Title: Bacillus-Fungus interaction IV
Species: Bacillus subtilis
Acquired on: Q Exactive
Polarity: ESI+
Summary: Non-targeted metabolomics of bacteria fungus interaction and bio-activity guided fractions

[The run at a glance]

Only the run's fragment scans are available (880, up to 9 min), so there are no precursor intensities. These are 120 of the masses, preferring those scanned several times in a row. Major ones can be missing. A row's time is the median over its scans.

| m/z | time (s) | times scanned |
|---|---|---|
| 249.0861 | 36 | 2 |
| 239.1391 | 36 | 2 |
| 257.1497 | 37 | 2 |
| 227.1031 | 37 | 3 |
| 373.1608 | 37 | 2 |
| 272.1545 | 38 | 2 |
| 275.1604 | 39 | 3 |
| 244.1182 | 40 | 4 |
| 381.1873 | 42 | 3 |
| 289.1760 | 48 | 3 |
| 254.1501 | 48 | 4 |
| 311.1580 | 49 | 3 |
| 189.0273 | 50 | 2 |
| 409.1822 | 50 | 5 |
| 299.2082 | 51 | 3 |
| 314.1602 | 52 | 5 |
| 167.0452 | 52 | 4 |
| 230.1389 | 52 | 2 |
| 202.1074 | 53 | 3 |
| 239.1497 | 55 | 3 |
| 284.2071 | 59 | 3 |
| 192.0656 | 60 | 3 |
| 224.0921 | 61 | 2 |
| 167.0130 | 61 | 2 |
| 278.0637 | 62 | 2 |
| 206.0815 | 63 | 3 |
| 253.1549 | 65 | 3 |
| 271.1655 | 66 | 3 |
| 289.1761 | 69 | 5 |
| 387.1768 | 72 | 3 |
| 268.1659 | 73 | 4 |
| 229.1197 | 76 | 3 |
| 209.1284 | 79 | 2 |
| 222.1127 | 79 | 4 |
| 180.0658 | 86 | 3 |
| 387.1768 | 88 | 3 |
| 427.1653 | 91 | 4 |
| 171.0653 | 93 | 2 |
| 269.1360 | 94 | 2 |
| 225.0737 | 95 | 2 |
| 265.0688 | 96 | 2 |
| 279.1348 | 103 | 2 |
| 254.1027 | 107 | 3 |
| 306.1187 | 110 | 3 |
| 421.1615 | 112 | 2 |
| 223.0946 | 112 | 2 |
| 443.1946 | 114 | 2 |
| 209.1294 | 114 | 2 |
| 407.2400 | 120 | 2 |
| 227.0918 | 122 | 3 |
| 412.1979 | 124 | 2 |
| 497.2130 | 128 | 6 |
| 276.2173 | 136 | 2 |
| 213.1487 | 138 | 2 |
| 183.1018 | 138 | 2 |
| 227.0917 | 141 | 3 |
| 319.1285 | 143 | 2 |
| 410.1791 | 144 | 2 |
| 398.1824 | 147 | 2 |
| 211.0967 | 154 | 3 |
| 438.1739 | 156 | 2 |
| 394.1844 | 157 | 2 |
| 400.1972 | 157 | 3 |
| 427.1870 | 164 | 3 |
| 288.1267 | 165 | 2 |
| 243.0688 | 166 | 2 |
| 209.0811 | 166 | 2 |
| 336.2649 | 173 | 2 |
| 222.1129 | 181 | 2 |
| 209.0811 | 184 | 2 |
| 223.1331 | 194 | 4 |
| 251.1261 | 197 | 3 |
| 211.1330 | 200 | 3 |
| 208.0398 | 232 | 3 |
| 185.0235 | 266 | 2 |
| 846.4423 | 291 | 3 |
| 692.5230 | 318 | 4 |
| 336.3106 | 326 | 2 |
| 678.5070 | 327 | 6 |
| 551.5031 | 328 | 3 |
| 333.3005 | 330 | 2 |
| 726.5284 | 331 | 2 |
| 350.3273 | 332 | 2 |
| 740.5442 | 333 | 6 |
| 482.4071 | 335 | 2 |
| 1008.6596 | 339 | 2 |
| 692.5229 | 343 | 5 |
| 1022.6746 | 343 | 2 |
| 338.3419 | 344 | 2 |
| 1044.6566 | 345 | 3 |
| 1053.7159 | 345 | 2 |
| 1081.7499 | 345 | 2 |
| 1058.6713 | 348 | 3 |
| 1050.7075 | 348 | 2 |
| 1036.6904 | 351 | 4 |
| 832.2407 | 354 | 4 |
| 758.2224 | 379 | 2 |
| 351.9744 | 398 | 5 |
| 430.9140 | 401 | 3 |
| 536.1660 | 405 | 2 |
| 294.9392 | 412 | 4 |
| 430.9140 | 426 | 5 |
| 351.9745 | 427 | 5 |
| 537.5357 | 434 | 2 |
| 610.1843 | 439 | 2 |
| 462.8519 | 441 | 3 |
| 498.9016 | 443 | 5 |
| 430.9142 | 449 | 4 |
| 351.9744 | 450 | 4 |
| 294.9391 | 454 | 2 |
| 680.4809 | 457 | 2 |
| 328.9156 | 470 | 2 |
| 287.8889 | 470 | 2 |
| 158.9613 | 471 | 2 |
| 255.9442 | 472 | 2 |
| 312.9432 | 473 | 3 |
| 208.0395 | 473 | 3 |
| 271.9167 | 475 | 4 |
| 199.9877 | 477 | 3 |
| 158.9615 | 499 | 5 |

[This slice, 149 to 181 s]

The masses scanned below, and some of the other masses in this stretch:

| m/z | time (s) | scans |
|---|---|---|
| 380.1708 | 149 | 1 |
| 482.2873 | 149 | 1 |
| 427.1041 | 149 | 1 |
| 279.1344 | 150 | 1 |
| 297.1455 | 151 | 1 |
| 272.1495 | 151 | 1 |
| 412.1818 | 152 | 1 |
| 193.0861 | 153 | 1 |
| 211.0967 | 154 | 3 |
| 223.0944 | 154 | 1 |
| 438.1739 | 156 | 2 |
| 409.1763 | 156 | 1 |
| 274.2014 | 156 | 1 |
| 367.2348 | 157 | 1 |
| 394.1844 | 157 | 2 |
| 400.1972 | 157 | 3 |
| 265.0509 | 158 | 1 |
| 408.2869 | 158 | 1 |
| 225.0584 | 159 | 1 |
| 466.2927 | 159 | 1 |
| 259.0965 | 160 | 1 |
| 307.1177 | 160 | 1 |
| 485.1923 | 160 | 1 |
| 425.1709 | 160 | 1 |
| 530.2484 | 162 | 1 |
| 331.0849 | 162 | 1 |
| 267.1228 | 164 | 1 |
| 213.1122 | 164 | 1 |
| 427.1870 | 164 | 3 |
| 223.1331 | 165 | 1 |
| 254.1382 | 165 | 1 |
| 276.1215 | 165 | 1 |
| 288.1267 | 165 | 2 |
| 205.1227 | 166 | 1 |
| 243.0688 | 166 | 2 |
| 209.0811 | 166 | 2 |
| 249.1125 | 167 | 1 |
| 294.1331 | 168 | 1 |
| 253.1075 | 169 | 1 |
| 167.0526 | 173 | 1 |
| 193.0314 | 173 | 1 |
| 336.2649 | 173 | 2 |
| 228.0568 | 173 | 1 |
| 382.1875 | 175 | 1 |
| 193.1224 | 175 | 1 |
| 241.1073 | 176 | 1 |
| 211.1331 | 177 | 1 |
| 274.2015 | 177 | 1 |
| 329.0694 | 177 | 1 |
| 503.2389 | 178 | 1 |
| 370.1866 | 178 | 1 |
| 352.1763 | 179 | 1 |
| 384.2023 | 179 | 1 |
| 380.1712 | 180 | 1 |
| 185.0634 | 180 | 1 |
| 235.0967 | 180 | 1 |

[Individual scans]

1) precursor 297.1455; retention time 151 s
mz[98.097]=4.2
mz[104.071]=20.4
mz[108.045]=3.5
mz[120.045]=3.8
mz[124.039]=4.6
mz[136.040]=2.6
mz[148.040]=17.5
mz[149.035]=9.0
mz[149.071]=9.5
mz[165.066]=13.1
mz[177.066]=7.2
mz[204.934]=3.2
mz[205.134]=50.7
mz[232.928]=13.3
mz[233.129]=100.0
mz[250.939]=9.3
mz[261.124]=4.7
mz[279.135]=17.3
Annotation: Best ion formula, uncertain: C14H21N2O5+. Another ion of the same compound would help confirm this. Confidence 0.51.
Peak formulas, by exact mass: 98.097 C6H12N+; 104.071 C4H10NO2+; 124.039 C6H6NO2+; 148.040 C8H6NO2+; 149.035 C7H5N2O2+; 149.071 C8H9N2O+; 165.066 C8H9N2O2+; 177.066 C9H9N2O2+; 205.134 C12H17N2O+ (C2H4O4 lost); 233.129 C13H17N2O2+ (CH2O2 + H2O lost); 261.124 C14H17N2O3+ (2 H2O lost); 279.135 C14H19N2O4+ (H2O lost)

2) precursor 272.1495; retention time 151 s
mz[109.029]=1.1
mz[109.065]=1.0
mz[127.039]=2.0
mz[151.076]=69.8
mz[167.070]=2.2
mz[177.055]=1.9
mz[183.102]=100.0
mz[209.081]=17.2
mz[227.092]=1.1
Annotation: The ion is C13H22NO5+. Confidence 1.00.
Peak formulas, by exact mass: 151.076 C9H11O2+; 183.102 C10H15O3+ (C3H7NO2 lost); 209.081 C11H13O4+

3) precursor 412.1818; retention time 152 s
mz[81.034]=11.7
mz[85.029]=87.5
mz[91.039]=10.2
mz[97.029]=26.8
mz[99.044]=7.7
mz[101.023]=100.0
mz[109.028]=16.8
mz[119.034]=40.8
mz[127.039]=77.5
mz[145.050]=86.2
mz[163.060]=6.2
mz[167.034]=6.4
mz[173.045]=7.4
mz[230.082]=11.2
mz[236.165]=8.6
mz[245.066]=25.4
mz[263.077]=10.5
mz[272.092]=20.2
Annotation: Likely formula C16H26O11 ([M+NH4]+, ion C16H30NO11+). Confidence 0.99.
Peak formulas, by exact mass: 81.034 C5H5O+; 85.029 C4H5O2+; 91.039 C3H7O3+; 97.029 C5H5O2+; 99.044 C5H7O2+; 101.023 C4H5O3+; 109.028 C6H5O2+; 119.034 C4H7O4+; 127.039 C6H7O3+; 145.050 C6H9O4+; 163.060 C6H11O5+; 167.034 C8H7O4+; 173.045 C7H9O5+; 236.165 C14H22NO2+; 263.077 C10H15O8+

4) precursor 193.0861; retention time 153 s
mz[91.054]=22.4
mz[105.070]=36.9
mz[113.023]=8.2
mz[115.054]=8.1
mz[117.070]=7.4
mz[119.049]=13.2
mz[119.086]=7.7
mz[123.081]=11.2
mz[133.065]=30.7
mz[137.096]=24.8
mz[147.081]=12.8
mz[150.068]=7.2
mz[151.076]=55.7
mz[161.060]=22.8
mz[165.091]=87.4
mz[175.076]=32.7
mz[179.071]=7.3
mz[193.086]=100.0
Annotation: The ion is C11H13O3+. Confidence 1.00.
Peak formulas, by exact mass: 91.054 C7H7+; 105.070 C8H9+ (C3H4O3 lost); 113.023 C5H5O3+ (C6H8 lost); 115.054 C9H7+ (C2H6O3 lost); 117.070 C9H9+ (C2H4O3 lost); 119.049 C8H7O+ (C3H6O2 lost); 119.086 C9H11+ (C2H2O3 lost); 123.081 C8H11O+ (C3H2O2 lost); 133.065 C9H9O+ (C2H4O2 lost); 137.096 C9H13O+ (C2O2 lost); 147.081 C10H11O+ (CH2O2 lost); 151.076 C9H11O2+ (C2H2O lost); 161.060 C10H9O2+ (CH4O lost); 165.091 C10H13O2+ (CO lost); 175.076 C11H11O2+ (H2O lost); 179.071 C10H11O3+ (CH2 lost); 193.086 precursor

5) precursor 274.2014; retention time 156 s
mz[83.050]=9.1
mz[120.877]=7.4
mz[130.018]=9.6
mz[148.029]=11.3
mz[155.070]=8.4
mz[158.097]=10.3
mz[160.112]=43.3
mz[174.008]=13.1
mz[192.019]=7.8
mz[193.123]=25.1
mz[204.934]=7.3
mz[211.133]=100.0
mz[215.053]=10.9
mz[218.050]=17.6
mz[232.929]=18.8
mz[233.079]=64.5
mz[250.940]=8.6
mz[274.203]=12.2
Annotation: The ion is C14H28NO4+. Confidence 0.91.
Peak formulas, by exact mass: 83.050 C5H7O+; 158.097 C11H12N+; 160.112 C11H14N+; 193.123 C12H17O2+; 211.133 C12H19O3+; 274.203 precursor

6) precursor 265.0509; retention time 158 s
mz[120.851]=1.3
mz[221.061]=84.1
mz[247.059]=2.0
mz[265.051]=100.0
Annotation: Likely formula C11H14O4S ([M+Na]+, ion C11H14NaO4S+). Another ion of the same compound would help confirm this. Confidence 0.92.
Peak formulas, by exact mass: 221.061 C10H14NaO2S+ (CO2 lost); 265.051 precursor

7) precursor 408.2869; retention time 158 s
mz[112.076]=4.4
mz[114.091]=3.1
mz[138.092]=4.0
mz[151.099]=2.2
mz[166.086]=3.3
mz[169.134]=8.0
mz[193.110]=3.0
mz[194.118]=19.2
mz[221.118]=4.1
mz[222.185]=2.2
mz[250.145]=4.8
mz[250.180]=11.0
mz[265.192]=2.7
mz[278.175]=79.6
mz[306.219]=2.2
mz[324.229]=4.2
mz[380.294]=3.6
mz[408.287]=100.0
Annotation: By mass alone: 169.134 C9H17N2O+, 138.092 C8H12NO+, 112.076 C6H10NO+. Tentative formulas, best first: C22H38N3O4+, score 0.12. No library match.

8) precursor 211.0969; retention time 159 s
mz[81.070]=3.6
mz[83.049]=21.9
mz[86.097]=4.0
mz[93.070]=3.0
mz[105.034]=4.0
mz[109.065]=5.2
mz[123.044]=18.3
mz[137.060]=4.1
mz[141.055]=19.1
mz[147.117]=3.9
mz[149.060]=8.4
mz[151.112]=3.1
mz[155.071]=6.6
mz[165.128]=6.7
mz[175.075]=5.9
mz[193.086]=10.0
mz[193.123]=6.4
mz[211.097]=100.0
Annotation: C11H15O4+ fits the precursor's mass; [M+H]+ of C11H14O4. Structure not assigned.
Peak formulas, by exact mass: 81.070 C6H9+; 83.049 C5H7O+; 93.070 C7H9+; 105.034 C7H5O+; 109.065 C7H9O+; 123.044 C7H7O2+ (C4H8O2 lost); 137.060 C8H9O2+ (C3H6O2 lost); 141.055 C7H9O3+ (C4H6O lost); 149.060 C9H9O2+ (C2H6O2 lost); 155.071 C8H11O3+ (C3H4O lost); 175.075 C11H11O2+ (2 H2O lost); 193.086 C11H13O3+ (H2O lost); 211.097 precursor

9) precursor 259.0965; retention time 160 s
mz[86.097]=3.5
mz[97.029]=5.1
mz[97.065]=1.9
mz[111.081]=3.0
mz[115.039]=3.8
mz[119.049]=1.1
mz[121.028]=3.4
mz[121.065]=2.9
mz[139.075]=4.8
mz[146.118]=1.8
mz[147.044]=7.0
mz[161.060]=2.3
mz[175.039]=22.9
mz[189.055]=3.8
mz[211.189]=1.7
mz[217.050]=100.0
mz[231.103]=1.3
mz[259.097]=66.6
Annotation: The ion is C15H15O4+. Confidence 0.99.
Peak formulas, by exact mass: 97.029 C5H5O2+; 139.075 C8H11O2+; 147.044 C9H7O2+; 175.039 C10H7O3+ (C5H8O lost); 217.050 C12H9O4+ (C3H6 lost); 259.097 precursor

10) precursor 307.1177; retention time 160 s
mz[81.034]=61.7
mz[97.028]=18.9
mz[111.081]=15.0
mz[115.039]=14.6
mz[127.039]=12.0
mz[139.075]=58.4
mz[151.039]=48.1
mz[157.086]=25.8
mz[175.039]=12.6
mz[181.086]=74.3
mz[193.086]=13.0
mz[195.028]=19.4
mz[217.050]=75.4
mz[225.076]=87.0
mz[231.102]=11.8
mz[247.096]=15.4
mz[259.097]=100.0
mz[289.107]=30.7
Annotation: The ion is C16H19O6+. Confidence 1.00.
Peak formulas, by exact mass: 81.034 C5H5O+; 97.028 C5H5O2+; 111.081 C7H11O+; 115.039 C5H7O3+; 127.039 C6H7O3+; 139.075 C8H11O2+; 151.039 C8H7O3+; 157.086 C8H13O3+; 175.039 C10H7O3+; 181.086 C10H13O3+; 193.086 C11H13O3+; 195.028 C9H7O5+; 217.050 C12H9O4+ (C4H10O2 lost); 225.076 C11H13O5+ (C5H6O lost); 231.102 C14H15O3+ (C2H4O3 lost); 247.096 C14H15O4+ (C2H4O2 lost); 259.097 C15H15O4+ (CH4O2 lost); 289.107 C16H17O5+ (H2O lost)

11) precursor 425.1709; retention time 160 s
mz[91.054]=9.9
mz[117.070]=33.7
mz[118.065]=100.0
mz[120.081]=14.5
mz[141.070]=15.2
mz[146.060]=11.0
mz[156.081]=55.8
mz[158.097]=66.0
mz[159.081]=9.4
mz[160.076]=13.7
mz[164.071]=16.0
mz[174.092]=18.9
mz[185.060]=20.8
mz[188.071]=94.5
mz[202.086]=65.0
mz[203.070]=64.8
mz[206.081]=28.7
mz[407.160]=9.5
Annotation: The ion is C23H25N2O6+. Confidence 0.96. Class: Carboxylic acids and derivatives.
Peak formulas, by exact mass: 91.054 C7H7+; 117.070 C9H9+; 118.065 C8H8N+; 120.081 C8H10N+; 141.070 C11H9+; 146.060 C9H8NO+; 156.081 C11H10N+; 158.097 C11H12N+; 159.081 C11H11O+; 160.076 C10H10NO+; 164.071 C9H10NO2+; 174.092 C11H12NO+; 185.060 C12H9O2+; 188.071 C11H10NO2+; 202.086 C12H12NO2+; 203.070 C12H11O3+; 206.081 C11H12NO3+; 407.160 C23H23N2O5+ (H2O lost)

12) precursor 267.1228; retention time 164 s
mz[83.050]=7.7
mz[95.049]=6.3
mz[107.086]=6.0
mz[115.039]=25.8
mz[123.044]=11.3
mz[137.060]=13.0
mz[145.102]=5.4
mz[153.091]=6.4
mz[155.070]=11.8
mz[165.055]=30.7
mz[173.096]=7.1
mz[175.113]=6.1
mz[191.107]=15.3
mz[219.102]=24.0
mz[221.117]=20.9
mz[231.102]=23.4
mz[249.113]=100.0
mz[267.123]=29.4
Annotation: Likely formula C14H18O5 ([M+H]+, ion C14H19O5+). Confidence 0.88.
Ranked candidates for C14H18O5 [M+H]+: 11% CC1(C)CC(=O)C2=C(C1)OC1(O)CC2C2COC1O2; 8% CCC1(C)C(=O)C=C2C(C)=C(CO)OCC2(O)C1=O (in silico); 81% none of these
Peak formulas, by exact mass: 83.050 C5H7O+; 95.049 C6H7O+; 107.086 C8H11+; 115.039 C5H7O3+; 123.044 C7H7O2+; 137.060 C8H9O2+; 145.102 C11H13+; 153.091 C9H13O2+; 155.070 C8H11O3+; 165.055 C9H9O3+; 173.096 C12H13O+ (C2H6O4 lost); 175.113 C12H15O+ (C2H4O4 lost); 191.107 C12H15O2+ (C2H4O3 lost); 219.102 C13H15O3+ (CH4O2 lost); 221.117 C13H17O3+ (CH2O2 lost); 231.102 C14H15O3+ (2 H2O lost); 249.113 C14H17O4+ (H2O lost); 267.123 precursor

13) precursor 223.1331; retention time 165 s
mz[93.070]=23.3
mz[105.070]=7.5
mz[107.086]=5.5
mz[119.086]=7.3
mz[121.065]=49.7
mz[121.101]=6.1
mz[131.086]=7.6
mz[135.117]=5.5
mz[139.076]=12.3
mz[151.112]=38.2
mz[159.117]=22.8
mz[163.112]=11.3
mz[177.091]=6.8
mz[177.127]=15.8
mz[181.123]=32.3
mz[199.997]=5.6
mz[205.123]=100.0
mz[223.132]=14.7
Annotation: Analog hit: Terrecyclic Acid | C=C1C(=O)CC2C3CCC(C(=O)O)C12CC3(C)C | [M+H]+ | delta -26.0157 | -C2H2. 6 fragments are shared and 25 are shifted. So [M+H]+ of C13H18O3. Reads as C2H2 fewer. The link is tentative.
Peak formulas, by exact mass: 93.070 C7H9+; 105.070 C8H9+; 107.086 C8H11+; 119.086 C9H11+; 121.065 C8H9O+; 121.101 C9H13+; 131.086 C10H11+ (C3H8O3 lost); 135.117 C10H15+ (C3H4O3 lost); 139.076 C8H11O2+ (C5H8O lost); 151.112 C10H15O+ (C3H4O2 lost); 159.117 C12H15+ (CH2O2 + H2O lost); 163.112 C11H15O+ (C2H4O2 lost); 177.091 C11H13O2+ (C2H6O lost); 177.127 C12H17O+ (CH2O2 lost); 181.123 C11H17O2+ (C2H2O lost); 205.123 C13H17O2+ (H2O lost); 223.132 precursor

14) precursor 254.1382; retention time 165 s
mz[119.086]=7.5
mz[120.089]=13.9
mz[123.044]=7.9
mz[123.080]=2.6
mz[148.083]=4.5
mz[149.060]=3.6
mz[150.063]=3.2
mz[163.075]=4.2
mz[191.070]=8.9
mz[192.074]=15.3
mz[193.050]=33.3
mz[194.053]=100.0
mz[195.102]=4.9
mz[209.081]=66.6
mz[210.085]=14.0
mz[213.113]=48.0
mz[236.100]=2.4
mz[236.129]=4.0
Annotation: The ion is C13H20NO4+. A better scan would help confirm this. Much of the strong signal is not assigned to this ion.

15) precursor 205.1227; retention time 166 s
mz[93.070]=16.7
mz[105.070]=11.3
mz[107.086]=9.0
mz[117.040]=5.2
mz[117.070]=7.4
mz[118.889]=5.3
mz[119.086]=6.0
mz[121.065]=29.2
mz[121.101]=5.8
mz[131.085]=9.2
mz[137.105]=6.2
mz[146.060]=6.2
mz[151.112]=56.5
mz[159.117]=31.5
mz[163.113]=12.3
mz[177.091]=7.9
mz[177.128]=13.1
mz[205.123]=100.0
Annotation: Comes out with scan 13, and together they fit one molecule, C13H18O3, as [M+H]+ there and [M+H-H2O]+ here. The ion is then C13H17O2+.
Peak formulas, by exact mass: 93.070 C7H9+; 105.070 C8H9+; 107.086 C8H11+ (C5H6O2 lost); 117.070 C9H9+ (C4H8O2 lost); 119.086 C9H11+ (C4H6O2 lost); 121.065 C8H9O+ (C5H8O lost); 121.101 C9H13+ (C4H4O2 lost); 131.085 C10H11+ (C3H6O2 lost); 151.112 C10H15O+ (C3H2O lost); 159.117 C12H15+ (CH2O2 lost); 163.113 C11H15O+ (C2H2O lost); 177.091 C11H13O2+ (C2H4 lost); 177.128 C12H17O+ (CO lost); 205.123 precursor

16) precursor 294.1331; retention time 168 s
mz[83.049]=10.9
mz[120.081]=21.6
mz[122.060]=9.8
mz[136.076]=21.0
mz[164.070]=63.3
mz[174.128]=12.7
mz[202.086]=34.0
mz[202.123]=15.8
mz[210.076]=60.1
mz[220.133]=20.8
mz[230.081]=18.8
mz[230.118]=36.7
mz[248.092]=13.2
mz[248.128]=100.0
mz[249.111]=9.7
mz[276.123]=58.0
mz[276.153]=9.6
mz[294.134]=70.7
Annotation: Likely formula C15H19NO5 ([M+H]+, ion C15H20NO5+). Confidence 0.86.
Peak formulas, by exact mass: 83.049 C5H7O+; 120.081 C8H10N+; 122.060 C7H8NO+; 136.076 C8H10NO+; 164.070 C9H10NO2+; 174.128 C12H16N+; 202.086 C12H12NO2+ (C3H8O3 lost); 202.123 C13H16NO+ (C2H4O4 lost); 210.076 C10H12NO4+ (C5H8O lost); 220.133 C13H18NO2+ (C2H2O3 lost); 230.081 C13H12NO3+; 230.118 C14H16NO2+ (CH2O2 + H2O lost); 248.092 C13H14NO4+ (C2H6O lost); 248.128 C14H18NO3+ (CH2O2 lost); 276.123 C15H18NO4+ (H2O lost); 294.134 precursor

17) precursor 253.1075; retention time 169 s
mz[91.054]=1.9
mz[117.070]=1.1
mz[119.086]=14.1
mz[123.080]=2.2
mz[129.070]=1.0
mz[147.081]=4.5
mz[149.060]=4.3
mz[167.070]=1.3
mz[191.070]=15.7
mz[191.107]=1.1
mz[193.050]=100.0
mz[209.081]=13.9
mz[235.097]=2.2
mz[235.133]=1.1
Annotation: Likely formula C13H16O5 ([M+H]+, ion C13H17O5+). Confidence 0.99. Class: Organooxygen compounds.
Ranked candidates for C13H16O5 [M+H]+: 50% 4-(3-hydroxybutanoyl)-3-methoxy-5-methylbenzoic acid, COc1cc(C(=O)O)cc(C)c1C(=O)CC(C)O; 3% Pyrenochaetic acid E, COc1cc(C(=O)O)cc(C)c1C(=O)CCCO; 47% none of these
Peak formulas, by exact mass: 119.086 C9H11+; 147.081 C10H11O+; 149.060 C9H9O2+; 191.070 C11H11O3+ (C2H6O2 lost); 193.050 C10H9O4+ (C3H8O lost); 209.081 C11H13O4+ (C2H4O lost)

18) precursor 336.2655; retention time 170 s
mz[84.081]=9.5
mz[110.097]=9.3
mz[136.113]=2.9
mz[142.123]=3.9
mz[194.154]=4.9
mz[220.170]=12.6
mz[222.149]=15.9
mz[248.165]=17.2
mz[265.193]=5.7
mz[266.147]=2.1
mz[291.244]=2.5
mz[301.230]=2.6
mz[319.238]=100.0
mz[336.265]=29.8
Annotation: Likely formula C19H33N3O2 ([M+H]+, ion C19H34N3O2+). Confidence 0.73.
Peak formulas, by exact mass: 84.081 C5H10N+; 110.097 C7H12N+; 194.154 C12H20NO+; 220.170 C14H22NO+; 222.149 C13H20NO2+; 248.165 C15H22NO2+ (C4H12N2 lost); 319.238 C19H31N2O2+ (NH3 lost); 336.265 precursor

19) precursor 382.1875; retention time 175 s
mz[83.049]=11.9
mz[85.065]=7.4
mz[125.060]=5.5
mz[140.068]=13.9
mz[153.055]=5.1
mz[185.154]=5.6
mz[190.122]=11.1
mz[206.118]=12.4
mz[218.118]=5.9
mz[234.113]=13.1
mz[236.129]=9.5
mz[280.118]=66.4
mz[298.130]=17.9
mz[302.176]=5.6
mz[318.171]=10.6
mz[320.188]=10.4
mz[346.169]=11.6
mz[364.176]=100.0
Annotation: Likely formula C19H27NO7 ([M+H]+, ion C19H28NO7+). Confidence 0.84.
Peak formulas, by exact mass: 83.049 C5H7O+; 85.065 C5H9O+; 125.060 C7H9O2+; 153.055 C8H9O3+; 185.154 C11H21O2+; 190.122 C12H16NO+; 206.118 C12H16NO2+; 218.118 C13H16NO2+; 234.113 C13H16NO3+; 236.129 C13H18NO3+; 280.118 C14H18NO5+; 298.130 C14H20NO6+ (C5H8O lost); 302.176 C18H24NO3+ (CH4O4 lost); 318.171 C18H24NO4+ (CH2O2 + H2O lost); 364.176 C19H26NO6+ (H2O lost)

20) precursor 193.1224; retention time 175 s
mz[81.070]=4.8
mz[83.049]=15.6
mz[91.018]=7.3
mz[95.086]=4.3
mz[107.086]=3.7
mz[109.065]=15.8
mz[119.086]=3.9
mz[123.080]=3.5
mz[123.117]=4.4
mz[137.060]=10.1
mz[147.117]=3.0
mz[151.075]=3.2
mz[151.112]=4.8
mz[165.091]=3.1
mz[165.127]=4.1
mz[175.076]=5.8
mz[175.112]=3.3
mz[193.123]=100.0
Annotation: The ion is C12H17O2+. Confidence 1.00.
Peak formulas, by exact mass: 81.070 C6H9+; 83.049 C5H7O+; 95.086 C7H11+ (C5H6O2 lost); 107.086 C8H11+ (C4H6O2 lost); 109.065 C7H9O+ (C5H8O lost); 119.086 C9H11+ (C3H6O2 lost); 123.080 C8H11O+ (C4H6O lost); 123.117 C9H15+ (C3H2O2 lost); 137.060 C8H9O2+ (C4H8 lost); 147.117 C11H15+ (CH2O2 lost); 151.075 C9H11O2+ (C3H6 lost); 151.112 C10H15O+ (C2H2O lost); 165.091 C10H13O2+ (C2H4 lost); 165.127 C11H17O+ (CO lost); 175.112 C12H15O+ (H2O lost); 193.123 precursor

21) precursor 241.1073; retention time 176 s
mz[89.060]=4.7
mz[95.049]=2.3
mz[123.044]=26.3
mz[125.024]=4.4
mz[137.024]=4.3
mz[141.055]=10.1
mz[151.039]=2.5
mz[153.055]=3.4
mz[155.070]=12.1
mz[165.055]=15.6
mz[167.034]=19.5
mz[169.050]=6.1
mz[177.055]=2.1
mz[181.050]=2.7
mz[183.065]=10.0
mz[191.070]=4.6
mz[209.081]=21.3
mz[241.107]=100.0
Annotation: Likely formula C12H16O5 ([M+H]+, ion C12H17O5+). Confidence 0.95.
Ranked candidates for C12H16O5 [M+H]+: 10% Pyrenocine E, COc1cc(=O)oc(C)c1C(=O)CC(C)OC; 6% 5-methoxycochlione B, COC1C2=C(OC(C)(C)CC2=O)C2OC2C1O; 84% none of these
Peak formulas, by exact mass: 89.060 C4H9O2+; 95.049 C6H7O+; 123.044 C7H7O2+; 125.024 C6H5O3+; 137.024 C7H5O3+; 141.055 C7H9O3+; 151.039 C8H7O3+ (C4H10O2 lost); 153.055 C8H9O3+ (C4H8O2 lost); 155.070 C8H11O3+ (C4H6O2 lost); 165.055 C9H9O3+ (C3H8O2 lost); 167.034 C8H7O4+ (C4H10O lost); 169.050 C8H9O4+ (C4H8O lost); 177.055 C10H9O3+; 181.050 C9H9O4+ (C3H8O lost); 183.065 C9H11O4+ (C3H6O lost); 191.070 C11H11O3+; 209.081 C11H13O4+ (CH4O lost); 241.107 precursor

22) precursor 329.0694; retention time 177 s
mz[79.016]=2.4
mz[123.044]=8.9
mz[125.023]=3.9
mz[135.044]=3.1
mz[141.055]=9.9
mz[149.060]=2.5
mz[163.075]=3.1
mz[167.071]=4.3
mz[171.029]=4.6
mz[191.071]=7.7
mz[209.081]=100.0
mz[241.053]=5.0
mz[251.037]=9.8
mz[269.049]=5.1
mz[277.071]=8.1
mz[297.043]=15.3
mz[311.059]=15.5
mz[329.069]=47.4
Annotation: The ion is C14H17O7S+. Confidence 0.98.
Peak formulas, by exact mass: 123.044 C7H7O2+; 141.055 C7H9O3+; 167.071 C9H11O3+; 171.029 C7H7O5+; 191.071 C11H11O3+; 209.081 C11H13O4+; 241.053 C11H13O4S+ (C3H4O3 lost); 251.037 C12H11O4S+ (C2H6O3 lost); 269.049 C12H13O5S+ (C2H4O2 lost); 277.071 C14H13O6+; 297.043 C13H13O6S+ (CH4O lost); 311.059 C14H15O6S+ (H2O lost); 329.069 precursor

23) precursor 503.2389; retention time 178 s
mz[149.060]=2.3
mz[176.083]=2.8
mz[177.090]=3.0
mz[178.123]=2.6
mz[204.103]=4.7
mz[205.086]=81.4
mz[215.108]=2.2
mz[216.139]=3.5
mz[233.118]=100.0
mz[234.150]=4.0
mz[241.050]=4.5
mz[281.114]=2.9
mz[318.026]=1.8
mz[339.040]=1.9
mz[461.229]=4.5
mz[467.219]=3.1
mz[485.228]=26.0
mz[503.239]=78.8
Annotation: Best ion formula, uncertain: C26H35N2O8+. Confidence 0.78.
Peak formulas, by exact mass: 204.103 C12H14NO2+; 205.086 C12H13O3+; 233.118 C14H17O3+; 241.050 C14H9O4+; 461.229 C24H33N2O7+ (C2H2O lost); 485.228 C26H33N2O7+ (H2O lost); 503.239 precursor

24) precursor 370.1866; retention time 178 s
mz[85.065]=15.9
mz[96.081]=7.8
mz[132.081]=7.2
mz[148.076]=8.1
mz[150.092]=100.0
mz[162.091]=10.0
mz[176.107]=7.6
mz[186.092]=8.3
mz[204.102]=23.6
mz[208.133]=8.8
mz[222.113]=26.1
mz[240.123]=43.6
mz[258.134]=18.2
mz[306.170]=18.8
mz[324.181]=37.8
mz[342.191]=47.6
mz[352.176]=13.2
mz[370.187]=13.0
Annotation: Likely formula C18H27NO7 ([M+H]+, ion C18H28NO7+). Confidence 0.83.
Peak formulas, by exact mass: 85.065 C5H9O+; 96.081 C6H10N+; 132.081 C9H10N+; 148.076 C9H10NO+; 150.092 C9H12NO+; 162.091 C10H12NO+; 176.107 C11H14NO+; 186.092 C12H12NO+; 204.102 C12H14NO2+; 208.133 C12H18NO2+; 222.113 C12H16NO3+; 240.123 C12H18NO4+; 258.134 C12H20NO5+; 306.170 C17H24NO4+ (CH2O2 + H2O lost); 324.181 C17H26NO5+ (CH2O2 lost); 342.191 C17H28NO6+ (CO lost); 352.176 C18H26NO6+ (H2O lost); 370.187 precursor

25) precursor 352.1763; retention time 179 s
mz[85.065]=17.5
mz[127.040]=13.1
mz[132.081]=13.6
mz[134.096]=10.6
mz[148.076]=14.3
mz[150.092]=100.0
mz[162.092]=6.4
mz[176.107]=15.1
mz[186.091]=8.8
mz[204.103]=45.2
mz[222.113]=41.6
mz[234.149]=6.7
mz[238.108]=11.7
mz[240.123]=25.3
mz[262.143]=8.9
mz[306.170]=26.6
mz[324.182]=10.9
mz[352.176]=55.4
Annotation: Appears at about the same time as scan 24, and together they fit one molecule, C18H27NO7, as [M+H]+ there and [M+H-H2O]+ here. That would make the ion C18H26NO6+.
Peak formulas, by exact mass: 85.065 C5H9O+; 127.040 C6H7O3+; 132.081 C9H10N+; 134.096 C9H12N+; 148.076 C9H10NO+; 150.092 C9H12NO+; 162.092 C10H12NO+; 176.107 C11H14NO+; 186.091 C12H12NO+; 204.103 C12H14NO2+; 222.113 C12H16NO3+; 234.149 C14H20NO2+; 238.108 C12H16NO4+; 240.123 C12H18NO4+; 262.143 C15H20NO3+ (C3H6O3 lost); 306.170 C17H24NO4+ (CH2O2 lost); 324.182 C17H26NO5+ (CO lost); 352.176 precursor

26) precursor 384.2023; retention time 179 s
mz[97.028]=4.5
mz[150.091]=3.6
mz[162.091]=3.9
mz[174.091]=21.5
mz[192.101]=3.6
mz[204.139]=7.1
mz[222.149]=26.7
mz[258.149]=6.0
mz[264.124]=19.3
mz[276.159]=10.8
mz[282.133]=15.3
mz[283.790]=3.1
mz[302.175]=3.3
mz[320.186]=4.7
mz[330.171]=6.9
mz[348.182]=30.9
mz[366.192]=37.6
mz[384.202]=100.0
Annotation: Likely formula C19H29NO7 ([M+H]+, ion C19H30NO7+). Confidence 0.85.
Peak formulas, by exact mass: 97.028 C5H5O2+; 150.091 C9H12NO+; 162.091 C10H12NO+; 174.091 C11H12NO+; 192.101 C11H14NO2+; 204.139 C13H18NO+; 222.149 C13H20NO2+; 258.149 C16H20NO2+; 264.124 C14H18NO4+; 276.159 C16H22NO3+; 282.133 C14H20NO5+; 302.175 C18H24NO3+; 320.186 C18H26NO4+ (CH2O2 + H2O lost); 330.171 C19H24NO4+ (3 H2O lost); 348.182 C19H26NO5+ (2 H2O lost); 366.192 C19H28NO6+ (H2O lost); 384.202 precursor

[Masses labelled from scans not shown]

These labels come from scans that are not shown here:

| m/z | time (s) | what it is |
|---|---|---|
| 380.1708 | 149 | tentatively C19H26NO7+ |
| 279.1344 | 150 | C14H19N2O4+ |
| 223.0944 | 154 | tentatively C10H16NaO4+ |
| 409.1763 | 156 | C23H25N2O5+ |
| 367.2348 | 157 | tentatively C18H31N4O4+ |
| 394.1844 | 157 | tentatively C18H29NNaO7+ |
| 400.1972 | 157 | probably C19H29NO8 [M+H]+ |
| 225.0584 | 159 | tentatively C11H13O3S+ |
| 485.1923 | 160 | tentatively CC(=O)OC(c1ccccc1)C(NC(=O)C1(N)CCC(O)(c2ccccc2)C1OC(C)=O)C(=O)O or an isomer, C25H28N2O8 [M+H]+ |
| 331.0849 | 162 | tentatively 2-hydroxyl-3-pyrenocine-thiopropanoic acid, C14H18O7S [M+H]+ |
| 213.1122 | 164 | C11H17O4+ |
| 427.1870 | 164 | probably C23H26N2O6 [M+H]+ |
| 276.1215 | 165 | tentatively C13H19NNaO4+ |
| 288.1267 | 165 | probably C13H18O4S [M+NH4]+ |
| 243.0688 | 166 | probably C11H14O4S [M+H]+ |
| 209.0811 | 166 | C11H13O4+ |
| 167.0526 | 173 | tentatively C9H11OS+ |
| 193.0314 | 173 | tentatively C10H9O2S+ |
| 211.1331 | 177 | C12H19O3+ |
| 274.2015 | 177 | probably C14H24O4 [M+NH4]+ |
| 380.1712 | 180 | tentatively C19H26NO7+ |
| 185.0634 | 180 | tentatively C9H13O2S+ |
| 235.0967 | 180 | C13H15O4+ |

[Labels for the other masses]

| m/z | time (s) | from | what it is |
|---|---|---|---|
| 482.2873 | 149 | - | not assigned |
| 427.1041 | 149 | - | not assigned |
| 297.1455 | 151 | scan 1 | tentatively C14H21N2O5+ |
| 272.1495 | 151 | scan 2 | C13H22NO5+ |
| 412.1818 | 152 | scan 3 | probably C16H26O11 [M+NH4]+ |
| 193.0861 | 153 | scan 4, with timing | probably [M+H-H2O]+ of the molecule that gives 211.0967 (C11H14O4) |
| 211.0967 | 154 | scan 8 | probably C11H14O4 [M+H]+ |
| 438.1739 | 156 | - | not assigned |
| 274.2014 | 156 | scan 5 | C14H28NO4+ |
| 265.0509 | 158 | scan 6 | probably C11H14O4S [M+Na]+ |
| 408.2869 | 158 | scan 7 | not assigned |
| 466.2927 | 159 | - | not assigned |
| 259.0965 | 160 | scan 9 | C15H15O4+ |
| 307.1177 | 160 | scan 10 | C16H19O6+ |
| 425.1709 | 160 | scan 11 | C23H25N2O6+ |
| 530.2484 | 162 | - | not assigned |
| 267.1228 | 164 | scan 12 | probably C14H18O5 [M+H]+ |
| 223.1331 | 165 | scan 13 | probably C13H18O3 [M+H]+ |
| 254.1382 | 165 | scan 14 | probably C13H20NO4+ (the spectrum may be mixed) |
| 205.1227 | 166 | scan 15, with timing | probably [M+H-H2O]+ of the molecule that gives 223.1331 (C13H18O3) |
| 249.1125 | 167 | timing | probably [M+H-H2O]+ of the molecule that gives 267.1228 (C14H18O5) |
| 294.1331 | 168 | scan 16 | probably C15H19NO5 [M+H]+ |
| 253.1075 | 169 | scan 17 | probably C13H16O5 [M+H]+ |
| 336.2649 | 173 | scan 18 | probably C19H33N3O2 [M+H]+ |
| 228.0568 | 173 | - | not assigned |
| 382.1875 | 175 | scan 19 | probably C19H27NO7 [M+H]+ |
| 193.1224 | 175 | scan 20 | C12H17O2+ |
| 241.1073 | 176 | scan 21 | probably C12H16O5 [M+H]+ |
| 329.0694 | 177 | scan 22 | C14H17O7S+ |
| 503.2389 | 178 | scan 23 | tentatively C26H35N2O8+ |
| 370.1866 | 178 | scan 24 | probably C18H27NO7 [M+H]+ |
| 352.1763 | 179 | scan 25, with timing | probably [M+H-H2O]+ of the molecule that gives 370.1866 (C18H27NO7) |
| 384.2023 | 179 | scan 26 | probably C19H29NO7 [M+H]+ |

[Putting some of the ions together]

- At 154 s, 2 masses probably come from one molecule, C11H14O4: 211.0967 [M+H]+ and 193.0861 [M+H-H2O]+.
- At 164 s, 2 masses probably come from one molecule, C14H18O5: 267.1228 [M+H]+ and 249.1125 [M+H-H2O]+.
- At 165 s, 2 masses probably come from one molecule, C13H18O3: 223.1331 [M+H]+ and 205.1227 [M+H-H2O]+.
- At 178 s, 2 masses probably come from one molecule, C18H27NO7: 370.1866 [M+H]+ and 352.1763 [M+H-H2O]+.